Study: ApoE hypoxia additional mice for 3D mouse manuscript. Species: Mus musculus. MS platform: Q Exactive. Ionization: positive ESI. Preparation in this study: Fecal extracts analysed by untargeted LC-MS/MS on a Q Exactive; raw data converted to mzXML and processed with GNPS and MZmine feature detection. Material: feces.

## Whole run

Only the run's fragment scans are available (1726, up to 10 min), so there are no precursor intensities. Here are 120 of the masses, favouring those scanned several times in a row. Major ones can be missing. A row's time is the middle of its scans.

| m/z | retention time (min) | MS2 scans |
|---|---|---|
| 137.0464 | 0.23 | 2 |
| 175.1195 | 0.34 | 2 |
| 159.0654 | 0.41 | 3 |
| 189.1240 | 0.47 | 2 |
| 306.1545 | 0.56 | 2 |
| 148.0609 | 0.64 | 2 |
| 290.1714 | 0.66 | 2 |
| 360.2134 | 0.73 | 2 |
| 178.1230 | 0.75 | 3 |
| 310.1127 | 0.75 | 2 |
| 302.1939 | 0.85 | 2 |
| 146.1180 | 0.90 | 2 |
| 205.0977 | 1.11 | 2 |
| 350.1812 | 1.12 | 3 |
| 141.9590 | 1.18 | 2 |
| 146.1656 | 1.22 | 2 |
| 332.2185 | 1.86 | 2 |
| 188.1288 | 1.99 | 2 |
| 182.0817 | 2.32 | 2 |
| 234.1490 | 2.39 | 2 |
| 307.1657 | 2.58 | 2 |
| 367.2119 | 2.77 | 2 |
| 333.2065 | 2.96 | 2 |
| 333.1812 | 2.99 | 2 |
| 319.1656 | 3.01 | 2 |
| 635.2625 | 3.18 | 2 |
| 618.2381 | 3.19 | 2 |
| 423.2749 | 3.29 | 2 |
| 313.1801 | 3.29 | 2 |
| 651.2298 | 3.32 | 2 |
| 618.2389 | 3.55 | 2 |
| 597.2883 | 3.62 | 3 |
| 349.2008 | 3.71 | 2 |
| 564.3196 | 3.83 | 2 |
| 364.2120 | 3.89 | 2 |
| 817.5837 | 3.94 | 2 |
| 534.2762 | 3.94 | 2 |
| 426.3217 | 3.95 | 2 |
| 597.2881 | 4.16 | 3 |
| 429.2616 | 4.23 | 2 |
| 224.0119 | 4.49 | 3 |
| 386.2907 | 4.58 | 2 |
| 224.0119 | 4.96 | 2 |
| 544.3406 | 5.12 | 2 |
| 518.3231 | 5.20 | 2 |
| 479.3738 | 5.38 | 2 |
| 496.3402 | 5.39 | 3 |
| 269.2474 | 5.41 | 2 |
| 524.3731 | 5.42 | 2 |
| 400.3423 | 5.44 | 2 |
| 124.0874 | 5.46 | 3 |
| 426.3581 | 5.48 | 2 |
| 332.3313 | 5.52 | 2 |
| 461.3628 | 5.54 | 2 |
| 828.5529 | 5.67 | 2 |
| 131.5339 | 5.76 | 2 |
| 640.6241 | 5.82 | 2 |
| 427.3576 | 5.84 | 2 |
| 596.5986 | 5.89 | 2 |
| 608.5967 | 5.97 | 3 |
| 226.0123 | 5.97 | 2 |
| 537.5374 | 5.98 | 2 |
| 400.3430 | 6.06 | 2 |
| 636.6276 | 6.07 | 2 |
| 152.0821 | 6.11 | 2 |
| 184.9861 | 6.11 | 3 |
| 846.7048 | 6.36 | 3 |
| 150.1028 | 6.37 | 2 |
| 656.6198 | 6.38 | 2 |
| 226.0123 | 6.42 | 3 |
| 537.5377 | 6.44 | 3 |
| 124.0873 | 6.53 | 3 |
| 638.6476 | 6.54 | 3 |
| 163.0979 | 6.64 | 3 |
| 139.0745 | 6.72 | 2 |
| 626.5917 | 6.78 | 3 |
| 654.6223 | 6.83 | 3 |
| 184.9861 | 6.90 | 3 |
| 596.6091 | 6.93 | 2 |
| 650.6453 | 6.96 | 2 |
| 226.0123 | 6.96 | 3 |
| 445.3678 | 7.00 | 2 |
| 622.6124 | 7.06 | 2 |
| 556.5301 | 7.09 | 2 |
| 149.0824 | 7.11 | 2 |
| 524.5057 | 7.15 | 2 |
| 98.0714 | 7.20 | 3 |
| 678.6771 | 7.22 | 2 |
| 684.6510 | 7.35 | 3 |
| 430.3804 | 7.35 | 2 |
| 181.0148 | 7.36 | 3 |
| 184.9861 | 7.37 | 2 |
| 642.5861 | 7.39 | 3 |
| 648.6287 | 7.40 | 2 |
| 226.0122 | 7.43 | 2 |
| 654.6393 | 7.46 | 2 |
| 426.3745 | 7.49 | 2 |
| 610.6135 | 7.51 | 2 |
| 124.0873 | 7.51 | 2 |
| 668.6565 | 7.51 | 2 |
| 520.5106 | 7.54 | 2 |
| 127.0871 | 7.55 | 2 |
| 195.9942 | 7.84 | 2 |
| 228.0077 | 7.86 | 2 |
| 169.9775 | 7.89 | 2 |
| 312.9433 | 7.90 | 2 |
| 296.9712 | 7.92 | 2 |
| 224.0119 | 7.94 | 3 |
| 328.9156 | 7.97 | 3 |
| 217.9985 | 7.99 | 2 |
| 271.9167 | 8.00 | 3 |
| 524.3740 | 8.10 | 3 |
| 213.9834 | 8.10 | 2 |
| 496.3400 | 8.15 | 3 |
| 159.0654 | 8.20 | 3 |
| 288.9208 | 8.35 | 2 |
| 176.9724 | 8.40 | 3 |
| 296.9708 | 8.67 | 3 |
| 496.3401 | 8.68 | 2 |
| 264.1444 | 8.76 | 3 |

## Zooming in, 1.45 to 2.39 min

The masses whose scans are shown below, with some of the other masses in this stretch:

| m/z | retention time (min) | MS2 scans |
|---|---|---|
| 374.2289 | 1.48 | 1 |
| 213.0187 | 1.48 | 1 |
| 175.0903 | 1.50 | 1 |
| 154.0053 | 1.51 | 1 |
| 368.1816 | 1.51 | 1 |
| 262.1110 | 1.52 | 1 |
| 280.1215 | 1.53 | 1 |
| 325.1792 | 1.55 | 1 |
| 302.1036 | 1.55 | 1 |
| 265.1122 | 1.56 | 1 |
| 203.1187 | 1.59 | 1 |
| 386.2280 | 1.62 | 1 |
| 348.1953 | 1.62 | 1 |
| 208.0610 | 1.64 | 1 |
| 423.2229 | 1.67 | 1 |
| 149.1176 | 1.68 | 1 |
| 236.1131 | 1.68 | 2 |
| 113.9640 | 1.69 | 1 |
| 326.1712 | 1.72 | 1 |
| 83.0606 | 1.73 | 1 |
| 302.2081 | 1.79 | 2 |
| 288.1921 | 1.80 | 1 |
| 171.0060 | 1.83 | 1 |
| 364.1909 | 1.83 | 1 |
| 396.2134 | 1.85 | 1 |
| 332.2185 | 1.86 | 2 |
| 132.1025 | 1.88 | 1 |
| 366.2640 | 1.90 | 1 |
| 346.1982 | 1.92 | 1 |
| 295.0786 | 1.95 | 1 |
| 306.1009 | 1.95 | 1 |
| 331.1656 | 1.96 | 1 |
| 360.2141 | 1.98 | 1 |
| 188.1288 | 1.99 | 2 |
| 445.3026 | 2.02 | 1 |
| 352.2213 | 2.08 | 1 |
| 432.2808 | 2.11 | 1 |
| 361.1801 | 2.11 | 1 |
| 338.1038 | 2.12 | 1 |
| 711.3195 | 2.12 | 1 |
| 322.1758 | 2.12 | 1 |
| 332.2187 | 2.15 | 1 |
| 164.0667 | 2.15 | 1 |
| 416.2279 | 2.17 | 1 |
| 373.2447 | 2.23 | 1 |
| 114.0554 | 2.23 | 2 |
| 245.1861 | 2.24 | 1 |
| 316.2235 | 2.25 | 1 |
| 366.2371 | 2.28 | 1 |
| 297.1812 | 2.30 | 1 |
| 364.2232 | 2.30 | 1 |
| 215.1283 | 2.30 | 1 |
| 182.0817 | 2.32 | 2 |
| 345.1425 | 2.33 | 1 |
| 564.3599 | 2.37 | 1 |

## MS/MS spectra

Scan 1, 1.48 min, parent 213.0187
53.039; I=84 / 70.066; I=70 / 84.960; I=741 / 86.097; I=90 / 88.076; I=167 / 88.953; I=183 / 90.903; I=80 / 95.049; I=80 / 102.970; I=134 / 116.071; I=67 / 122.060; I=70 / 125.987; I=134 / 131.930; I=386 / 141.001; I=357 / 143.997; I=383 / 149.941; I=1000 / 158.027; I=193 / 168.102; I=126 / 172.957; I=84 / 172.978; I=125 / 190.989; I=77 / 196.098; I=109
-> Reads as inorganic or metal-containing ion. (p = 0.80)

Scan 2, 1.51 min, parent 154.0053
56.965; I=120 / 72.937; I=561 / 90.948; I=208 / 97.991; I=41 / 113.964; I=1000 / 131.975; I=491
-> Reads as inorganic or metal-containing ion. (p = 0.80)

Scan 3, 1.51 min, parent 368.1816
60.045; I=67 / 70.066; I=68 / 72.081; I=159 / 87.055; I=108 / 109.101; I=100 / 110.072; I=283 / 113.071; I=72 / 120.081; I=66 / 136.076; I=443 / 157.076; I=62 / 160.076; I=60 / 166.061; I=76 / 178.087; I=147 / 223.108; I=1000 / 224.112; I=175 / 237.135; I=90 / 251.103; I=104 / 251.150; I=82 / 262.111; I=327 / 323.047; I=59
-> Tentatively Ser-Tyr-Val, CC(C)C(NC(=O)C(Cc1ccc(O)cc1)NC(=O)C(N)CO)C(=O)O or a related isomer (C17H25N3O6, [M+H]+). (p = 0.65).
Annotated peaks: 60.045 C2H6NO+ | 70.066 C4H8N+ | 72.081 C4H10N+ | 87.055 C3H7N2O+ | 109.101 C8H13+ | 110.072 C5H8N3+ | 113.071 C5H9N2O+ | 120.081 C8H10N+ | 136.076 C8H10NO+ | 157.076 C10H9N2+ | 160.076 C10H10NO+ | 166.061 C7H8N3O2+ | 178.087 C10H12NO2+ | 223.108 C11H15N2O3+ | 251.103 C12H15N2O4+ | 251.150 C11H23O6+

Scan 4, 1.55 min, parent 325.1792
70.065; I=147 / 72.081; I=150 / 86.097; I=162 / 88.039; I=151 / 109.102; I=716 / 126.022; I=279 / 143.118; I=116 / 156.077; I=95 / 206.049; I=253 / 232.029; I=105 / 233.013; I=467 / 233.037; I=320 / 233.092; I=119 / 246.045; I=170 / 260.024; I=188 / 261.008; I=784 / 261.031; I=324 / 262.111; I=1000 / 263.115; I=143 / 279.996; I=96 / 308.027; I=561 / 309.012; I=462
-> By mass alone: 143.118 C7H15N2O+, 109.102 C8H13+, 88.039 C3H6NO2+, 86.097 C5H12N+, 72.081 C4H10N+, 70.065 C4H8N+. Possible markers: 86.097 (leucine or isoleucine immonium).

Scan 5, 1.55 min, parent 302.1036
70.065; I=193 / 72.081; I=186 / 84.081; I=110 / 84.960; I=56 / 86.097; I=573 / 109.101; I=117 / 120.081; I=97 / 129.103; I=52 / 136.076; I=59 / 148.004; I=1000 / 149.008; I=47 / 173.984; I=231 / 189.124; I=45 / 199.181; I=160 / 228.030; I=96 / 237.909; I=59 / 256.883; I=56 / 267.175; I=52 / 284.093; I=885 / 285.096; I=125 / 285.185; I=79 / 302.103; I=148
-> Best ion formula, uncertain: C11H21NNaO5S+. (p = 0.53).
Annotated peaks: 70.065 C4H8N+ | 72.081 C4H10N+ | 84.081 C5H10N+ | 86.097 C5H12N+ | 109.101 C8H13+ | 120.081 C8H10N+ | 136.076 C8H10NO+ | 148.004 C2H7NNaO3S+ | 173.984 C3H5NNaO4S+ | 228.030 C7H11NNaO4S+ (loss of C4H10O) | 284.093 C11H19NNaO4S+ (loss of H2O) | 302.103 C11H21NNaO5S+ precursor

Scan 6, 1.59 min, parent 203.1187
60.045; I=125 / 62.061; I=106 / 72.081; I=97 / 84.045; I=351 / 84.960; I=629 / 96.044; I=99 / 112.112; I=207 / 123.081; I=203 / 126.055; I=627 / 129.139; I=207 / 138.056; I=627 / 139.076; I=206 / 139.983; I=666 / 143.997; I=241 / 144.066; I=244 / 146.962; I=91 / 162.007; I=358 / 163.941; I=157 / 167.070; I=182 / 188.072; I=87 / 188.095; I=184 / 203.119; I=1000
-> By mass alone: 129.139 C7H17N2+, 123.081 C8H11O+, 96.044 C5H6NO+, 84.045 C4H6NO+. Possible markers: 84.045 (glutamate or glutamine fragment).

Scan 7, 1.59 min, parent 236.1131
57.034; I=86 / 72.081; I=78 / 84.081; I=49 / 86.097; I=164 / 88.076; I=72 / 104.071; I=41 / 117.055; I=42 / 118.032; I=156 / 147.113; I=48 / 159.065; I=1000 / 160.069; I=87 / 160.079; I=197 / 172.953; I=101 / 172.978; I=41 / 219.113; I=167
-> Composition C9H18NO6+; not identified further. (p = 0.99).
Annotated peaks: 57.034 C3H5O+ | 72.081 C4H10N+ | 84.081 C5H10N+ | 86.097 C5H12N+ | 88.076 C4H10NO+ | 104.071 C4H10NO2+ | 117.055 C5H9O3+ | 159.065 C7H11O4+ (loss of C2H7NO2)

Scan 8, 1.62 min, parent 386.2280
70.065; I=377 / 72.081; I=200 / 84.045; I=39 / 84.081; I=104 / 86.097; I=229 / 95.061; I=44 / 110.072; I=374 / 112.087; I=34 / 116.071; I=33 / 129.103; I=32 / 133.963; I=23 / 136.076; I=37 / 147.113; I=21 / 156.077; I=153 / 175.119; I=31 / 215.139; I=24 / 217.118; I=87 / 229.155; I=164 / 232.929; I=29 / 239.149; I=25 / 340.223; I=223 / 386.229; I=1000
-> Best ion formula, uncertain: C18H32N3O6+. (p = 0.74).
Annotated peaks: 70.065 C4H8N+ | 72.081 C4H10N+ | 84.045 C4H6NO+ | 84.081 C5H10N+ | 86.097 C5H12N+ | 95.061 C5H7N2+ | 110.072 C5H8N3+ | 112.087 C5H10N3+ | 116.071 C5H10NO2+ | 129.103 C6H13N2O+ | 136.076 C8H10NO+ | 147.113 C6H15N2O2+ | 156.077 C6H10N3O2+ | 215.139 C10H19N2O3+ | 217.118 C9H17N2O4+ | 229.155 C11H21N2O3+ | 239.149 C10H23O6+ | 340.223 C17H30N3O4+ (loss of CH2O2) | 386.229 C18H32N3O6+ precursor

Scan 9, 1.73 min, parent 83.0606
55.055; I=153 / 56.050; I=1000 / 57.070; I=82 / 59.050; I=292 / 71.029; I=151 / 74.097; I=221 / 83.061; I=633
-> C4H7N2+; most likely C4H6N2 as [M+H]+. No structure assigned. (p = 0.95).
Annotated peaks: 56.050 C3H6N+ (loss of HCN) | 83.061 C4H7N2+ precursor
Structure candidates for C4H6N2 [M+H]+, most likely first: Fomepizole, Cc1cn[nH]c1 (31%) | 4-methylimidazole, Cc1cnc[nH]1 (6%) | other (63%)

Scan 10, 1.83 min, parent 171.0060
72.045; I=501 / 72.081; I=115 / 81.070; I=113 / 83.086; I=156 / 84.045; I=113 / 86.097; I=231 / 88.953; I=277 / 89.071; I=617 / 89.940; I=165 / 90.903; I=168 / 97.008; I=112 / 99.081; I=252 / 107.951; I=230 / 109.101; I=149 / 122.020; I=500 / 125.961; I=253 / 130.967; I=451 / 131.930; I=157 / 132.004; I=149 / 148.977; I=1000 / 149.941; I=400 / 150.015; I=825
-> Reads as inorganic or metal-containing ion. (p = 0.80)

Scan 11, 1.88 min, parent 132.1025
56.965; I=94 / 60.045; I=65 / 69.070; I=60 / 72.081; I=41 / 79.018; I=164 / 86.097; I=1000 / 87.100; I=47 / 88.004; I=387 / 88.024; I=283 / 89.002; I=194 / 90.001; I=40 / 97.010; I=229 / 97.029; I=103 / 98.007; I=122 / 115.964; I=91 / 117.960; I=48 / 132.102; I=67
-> C6H14NO2+; most likely C6H13NO2 as [M+H]+. No structure assigned. Some main peaks are unassigned, so the spectrum may be mixed.

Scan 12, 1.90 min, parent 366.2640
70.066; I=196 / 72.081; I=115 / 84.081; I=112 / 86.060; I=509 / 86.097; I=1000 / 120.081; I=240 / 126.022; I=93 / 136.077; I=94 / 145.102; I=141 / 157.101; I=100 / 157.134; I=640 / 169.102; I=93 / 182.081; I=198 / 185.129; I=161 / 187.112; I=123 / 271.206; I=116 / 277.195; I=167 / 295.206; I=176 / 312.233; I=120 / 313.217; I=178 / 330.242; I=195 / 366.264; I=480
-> Losses from the precursor: 2 H2O to 330.242, 3 H2O to 312.233. By mass alone: 157.134 C8H17N2O+, 157.101 C12H13+, 145.102 C11H13+, 120.081 C8H10N+, 86.097 C5H12N+, 86.060 C4H8NO+, 84.081 C5H10N+, 72.081 C4H10N+, 70.066 C4H8N+. Possible markers: 120.081 (phenylalanine immonium), 86.097 (leucine or isoleucine immonium), 70.066 (proline immonium).

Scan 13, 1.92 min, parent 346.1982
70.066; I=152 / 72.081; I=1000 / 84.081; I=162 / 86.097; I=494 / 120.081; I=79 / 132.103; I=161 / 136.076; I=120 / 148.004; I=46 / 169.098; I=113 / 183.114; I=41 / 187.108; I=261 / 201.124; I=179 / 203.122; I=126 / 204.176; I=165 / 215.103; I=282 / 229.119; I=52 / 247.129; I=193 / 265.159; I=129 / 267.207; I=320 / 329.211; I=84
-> Tentatively Val-Asp-Ile, CCC(C)C(NC(=O)C(CC(=O)O)NC(=O)C(N)C(C)C)C(=O)O or a related isomer (C15H27N3O6, [M+H]+). (p = 0.51). Likely class: Polypeptides.
Annotated peaks: 70.066 C4H8N+ | 72.081 C4H10N+ | 84.081 C5H10N+ | 86.097 C5H12N+ | 120.081 C8H10N+ | 132.103 C6H14NO2+ | 136.076 C8H10NO+ | 169.098 C8H13N2O2+ | 183.114 C9H15N2O2+ | 187.108 C8H15N2O3+ | 201.124 C9H17N2O3+ | 204.176 C14H22N+ | 215.103 C9H15N2O4+ | 229.119 C10H17N2O4+ | 247.129 C10H19N2O5+ (loss of C5H9NO)
Structure candidates for C15H27N3O6 [M+H]+, most likely first: Val-Asp-Ile, CCC(C)C(NC(=O)C(CC(=O)O)NC(=O)C(N)C(C)C)C(=O)O (14%) | Val-Asp-Leu, CC(C)CC(NC(=O)C(CC(=O)O)NC(=O)C(N)C(C)C)C(=O)O (6%) | other (80%)

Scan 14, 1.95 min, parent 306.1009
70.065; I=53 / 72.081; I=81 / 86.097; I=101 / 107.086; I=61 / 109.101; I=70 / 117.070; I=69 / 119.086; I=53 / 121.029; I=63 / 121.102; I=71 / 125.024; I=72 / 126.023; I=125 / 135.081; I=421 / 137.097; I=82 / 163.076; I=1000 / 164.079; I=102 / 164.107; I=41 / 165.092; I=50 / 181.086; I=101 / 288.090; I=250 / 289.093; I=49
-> C12H20NO6S+; most likely C12H19NO6S as [M+H]+. No structure assigned. A better scan would help confirm this. (p = 0.72).
Annotated peaks: 70.065 C4H8N+ | 72.081 C4H10N+ | 86.097 C5H12N+ | 107.086 C8H11+ | 109.101 C8H13+ | 117.070 C9H9+ | 119.086 C9H11+ | 121.029 C7H5O2+ | 121.102 C9H13+ | 125.024 C6H5O3+ | 126.023 C2H8NO3S+ | 135.081 C9H11O+ | 137.097 C9H13O+ | 163.076 C10H11O2+ | 164.107 C10H14NO+ | 165.092 C10H13O2+ | 181.086 C10H13O3+ | 288.090 C12H18NO5S+ (loss of H2O)

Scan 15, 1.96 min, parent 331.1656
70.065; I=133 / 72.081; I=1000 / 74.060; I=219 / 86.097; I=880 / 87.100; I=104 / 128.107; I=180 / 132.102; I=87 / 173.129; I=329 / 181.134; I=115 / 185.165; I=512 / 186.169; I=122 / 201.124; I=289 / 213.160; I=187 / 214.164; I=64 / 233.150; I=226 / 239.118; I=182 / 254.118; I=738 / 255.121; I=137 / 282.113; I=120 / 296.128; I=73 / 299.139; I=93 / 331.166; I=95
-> Ranked ion formulas (unconfirmed): C18H23N2O4+ 0.74. The first would be C18H22N2O4 as [M+H]+. If C18H23N2O4+: fragment formulas: 299.139 C17H19N2O3+, 296.128 C18H18NO3+, 282.113 C17H16NO3+, 254.118 C16H16NO2+, 239.118 C15H15N2O+, 201.124 C9H17N2O3+, 181.134 C10H17N2O+, 173.129 C8H17N2O2+, 132.102 C6H14NO2+, 128.107 C7H14NO+, 86.097 C5H12N+, 74.060 C3H8NO+, 72.081 C4H10N+, 70.065 C4H8N+.

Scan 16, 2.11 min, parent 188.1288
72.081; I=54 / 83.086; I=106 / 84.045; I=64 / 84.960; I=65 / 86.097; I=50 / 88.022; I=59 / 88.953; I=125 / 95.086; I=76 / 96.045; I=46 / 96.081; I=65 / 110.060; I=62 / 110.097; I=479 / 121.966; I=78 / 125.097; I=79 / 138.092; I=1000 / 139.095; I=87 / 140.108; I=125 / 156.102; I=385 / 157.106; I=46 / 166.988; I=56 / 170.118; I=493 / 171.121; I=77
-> C9H18NO3+; most likely C9H17NO3 as [M+H]+. No structure assigned. (p = 0.92).
Annotated peaks: 72.081 C4H10N+ | 83.086 C6H11+ | 84.045 C4H6NO+ | 86.097 C5H12N+ | 95.086 C7H11+ (loss of C2H7NO3) | 96.045 C5H6NO+ | 96.081 C6H10N+ (loss of C3H8O3) | 110.060 C6H8NO+ | 110.097 C7H12N+ (loss of C2H6O3) | 125.097 C8H13O+ (loss of CH5NO2) | 138.092 C8H12NO+ | 140.108 C8H14NO+ (loss of CH4O2) | 156.102 C8H14NO2+ (loss of CH4O) | 170.118 C9H16NO2+ (loss of H2O)

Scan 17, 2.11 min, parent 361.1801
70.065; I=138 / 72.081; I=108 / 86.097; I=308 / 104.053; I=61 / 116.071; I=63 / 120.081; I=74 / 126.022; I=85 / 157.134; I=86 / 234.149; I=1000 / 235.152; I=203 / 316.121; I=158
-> Losses from the precursor: C2H7N to 316.121. By mass alone: 157.134 C8H17N2O+, 120.081 C8H10N+, 116.071 C5H10NO2+, 86.097 C5H12N+, 72.081 C4H10N+, 70.065 C4H8N+. Possible markers: 86.097 (leucine or isoleucine immonium). Ranked ion formulas (unconfirmed): C16H29N2O5S+ 0.18.

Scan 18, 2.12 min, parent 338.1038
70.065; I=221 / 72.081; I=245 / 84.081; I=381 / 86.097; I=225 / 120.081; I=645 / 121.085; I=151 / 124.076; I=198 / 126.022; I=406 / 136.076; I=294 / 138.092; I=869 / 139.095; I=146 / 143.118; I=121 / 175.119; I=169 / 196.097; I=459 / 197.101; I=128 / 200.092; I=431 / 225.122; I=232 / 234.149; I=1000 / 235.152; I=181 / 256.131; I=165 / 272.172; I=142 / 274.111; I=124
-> By mass alone: 143.118 C7H15N2O+, 138.092 C8H12NO+, 136.076 C8H10NO+, 124.076 C7H10NO+, 120.081 C8H10N+, 86.097 C5H12N+, 84.081 C5H10N+, 72.081 C4H10N+, 70.065 C4H8N+. Possible markers: 136.076 (tyrosine immonium), 120.081 (phenylalanine immonium), 86.097 (leucine or isoleucine immonium). Ranked ion formulas (unconfirmed): C14H21NNaO5S+ 0.10.

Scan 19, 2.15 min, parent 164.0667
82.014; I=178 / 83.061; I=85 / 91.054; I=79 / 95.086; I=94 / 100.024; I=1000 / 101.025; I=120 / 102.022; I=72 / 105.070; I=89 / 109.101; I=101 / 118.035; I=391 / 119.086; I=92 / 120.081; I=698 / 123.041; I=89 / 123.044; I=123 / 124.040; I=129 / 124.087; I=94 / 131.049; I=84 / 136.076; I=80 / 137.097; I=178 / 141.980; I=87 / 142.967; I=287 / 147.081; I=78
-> By mass alone: 119.086 C9H11+, 105.070 C8H9+, 95.086 C7H11+, 91.054 C7H7+.

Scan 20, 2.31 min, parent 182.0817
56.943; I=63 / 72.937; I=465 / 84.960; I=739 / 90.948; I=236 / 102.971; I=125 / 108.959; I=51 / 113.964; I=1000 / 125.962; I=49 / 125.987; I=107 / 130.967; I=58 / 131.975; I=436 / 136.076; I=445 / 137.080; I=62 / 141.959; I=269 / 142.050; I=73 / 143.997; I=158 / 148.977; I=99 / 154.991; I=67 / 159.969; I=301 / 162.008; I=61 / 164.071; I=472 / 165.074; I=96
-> Best ion formula, uncertain: C9H12NO3+. Some main peaks are unassigned, so the spectrum may be mixed.

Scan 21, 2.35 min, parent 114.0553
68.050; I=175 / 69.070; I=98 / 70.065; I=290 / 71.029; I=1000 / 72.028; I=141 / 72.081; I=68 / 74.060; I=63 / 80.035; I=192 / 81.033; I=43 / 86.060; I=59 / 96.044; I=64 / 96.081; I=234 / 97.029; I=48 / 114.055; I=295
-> Best ion formula, uncertain: C5H8NO2+. Another ion of the same compound would help confirm this. Some main peaks are unassigned, so the spectrum may be mixed.

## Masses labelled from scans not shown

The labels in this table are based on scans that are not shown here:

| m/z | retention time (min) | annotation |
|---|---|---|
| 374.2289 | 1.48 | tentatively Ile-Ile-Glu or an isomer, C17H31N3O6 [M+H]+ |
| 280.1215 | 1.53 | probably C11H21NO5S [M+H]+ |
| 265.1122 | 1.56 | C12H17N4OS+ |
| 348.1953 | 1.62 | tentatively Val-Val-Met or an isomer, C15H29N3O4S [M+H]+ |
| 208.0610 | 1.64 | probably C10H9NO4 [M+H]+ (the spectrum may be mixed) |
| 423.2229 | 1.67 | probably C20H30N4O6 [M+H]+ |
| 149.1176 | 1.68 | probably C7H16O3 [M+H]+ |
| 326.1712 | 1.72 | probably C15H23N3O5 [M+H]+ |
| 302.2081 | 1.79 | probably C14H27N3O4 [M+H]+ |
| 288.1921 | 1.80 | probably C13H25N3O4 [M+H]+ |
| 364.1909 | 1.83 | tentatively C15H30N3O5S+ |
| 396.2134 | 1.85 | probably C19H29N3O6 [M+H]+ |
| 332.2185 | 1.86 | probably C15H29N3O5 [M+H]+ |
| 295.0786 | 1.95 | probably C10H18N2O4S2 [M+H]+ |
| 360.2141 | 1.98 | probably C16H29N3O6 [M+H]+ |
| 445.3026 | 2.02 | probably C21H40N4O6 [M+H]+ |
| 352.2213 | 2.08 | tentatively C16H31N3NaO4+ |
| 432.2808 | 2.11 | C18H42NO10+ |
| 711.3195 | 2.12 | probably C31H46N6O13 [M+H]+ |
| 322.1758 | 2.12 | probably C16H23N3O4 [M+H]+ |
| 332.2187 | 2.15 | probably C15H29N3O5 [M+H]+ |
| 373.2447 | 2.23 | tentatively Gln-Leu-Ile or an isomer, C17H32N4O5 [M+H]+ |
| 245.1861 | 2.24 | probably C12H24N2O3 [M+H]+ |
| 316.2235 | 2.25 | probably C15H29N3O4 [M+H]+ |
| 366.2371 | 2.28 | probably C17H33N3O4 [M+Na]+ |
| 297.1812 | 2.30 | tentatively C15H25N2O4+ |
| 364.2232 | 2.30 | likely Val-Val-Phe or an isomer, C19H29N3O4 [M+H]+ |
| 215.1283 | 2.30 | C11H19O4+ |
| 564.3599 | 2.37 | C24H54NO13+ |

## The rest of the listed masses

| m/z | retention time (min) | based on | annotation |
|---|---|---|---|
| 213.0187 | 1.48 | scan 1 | probably an inorganic or metal-containing ion |
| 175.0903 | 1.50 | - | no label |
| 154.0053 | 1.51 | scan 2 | probably an inorganic or metal-containing ion |
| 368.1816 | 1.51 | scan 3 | tentatively Ser-Tyr-Val or an isomer, C17H25N3O6 [M+H]+ |
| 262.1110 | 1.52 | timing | probably [M+H-H2O]+ of the molecule that gives 280.1215 (C11H21NO5S) |
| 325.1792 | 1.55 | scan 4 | no label |
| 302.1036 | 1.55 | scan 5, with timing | probably [M+Na]+ of the molecule that gives 280.1215 (C11H21NO5S) |
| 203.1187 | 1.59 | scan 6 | no label |
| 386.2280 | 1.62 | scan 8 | tentatively C18H32N3O6+ |
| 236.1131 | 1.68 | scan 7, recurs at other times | C9H18NO6+ (perhaps background, or a peak's tail) |
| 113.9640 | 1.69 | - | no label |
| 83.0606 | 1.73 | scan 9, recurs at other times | probably C4H6N2 [M+H]+ (perhaps background, or a peak's tail) |
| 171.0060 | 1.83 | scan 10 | probably an inorganic or metal-containing ion |
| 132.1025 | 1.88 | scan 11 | probably C6H13NO2 [M+H]+ (the spectrum may be mixed) |
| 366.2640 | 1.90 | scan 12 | no label |
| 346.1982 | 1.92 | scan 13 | tentatively Val-Asp-Ile or an isomer, C15H27N3O6 [M+H]+ |
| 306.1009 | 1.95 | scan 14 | probably C12H19NO6S [M+H]+ |
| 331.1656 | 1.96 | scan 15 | no label |
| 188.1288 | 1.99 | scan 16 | probably C9H17NO3 [M+H]+ |
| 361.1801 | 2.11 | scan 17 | no label |
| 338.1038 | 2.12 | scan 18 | no label |
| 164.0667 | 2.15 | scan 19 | no label |
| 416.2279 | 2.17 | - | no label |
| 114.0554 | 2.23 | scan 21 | tentatively C5H8NO2+ (the spectrum may be mixed) |
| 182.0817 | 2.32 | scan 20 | tentatively C9H12NO3+ (the spectrum may be mixed) |
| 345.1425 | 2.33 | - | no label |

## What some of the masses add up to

- At 1.53 min, 3 masses probably come from one molecule, C11H21NO5S: 280.1215 [M+H]+, 302.1036 [M+Na]+ and 262.1110 [M+H-H2O]+.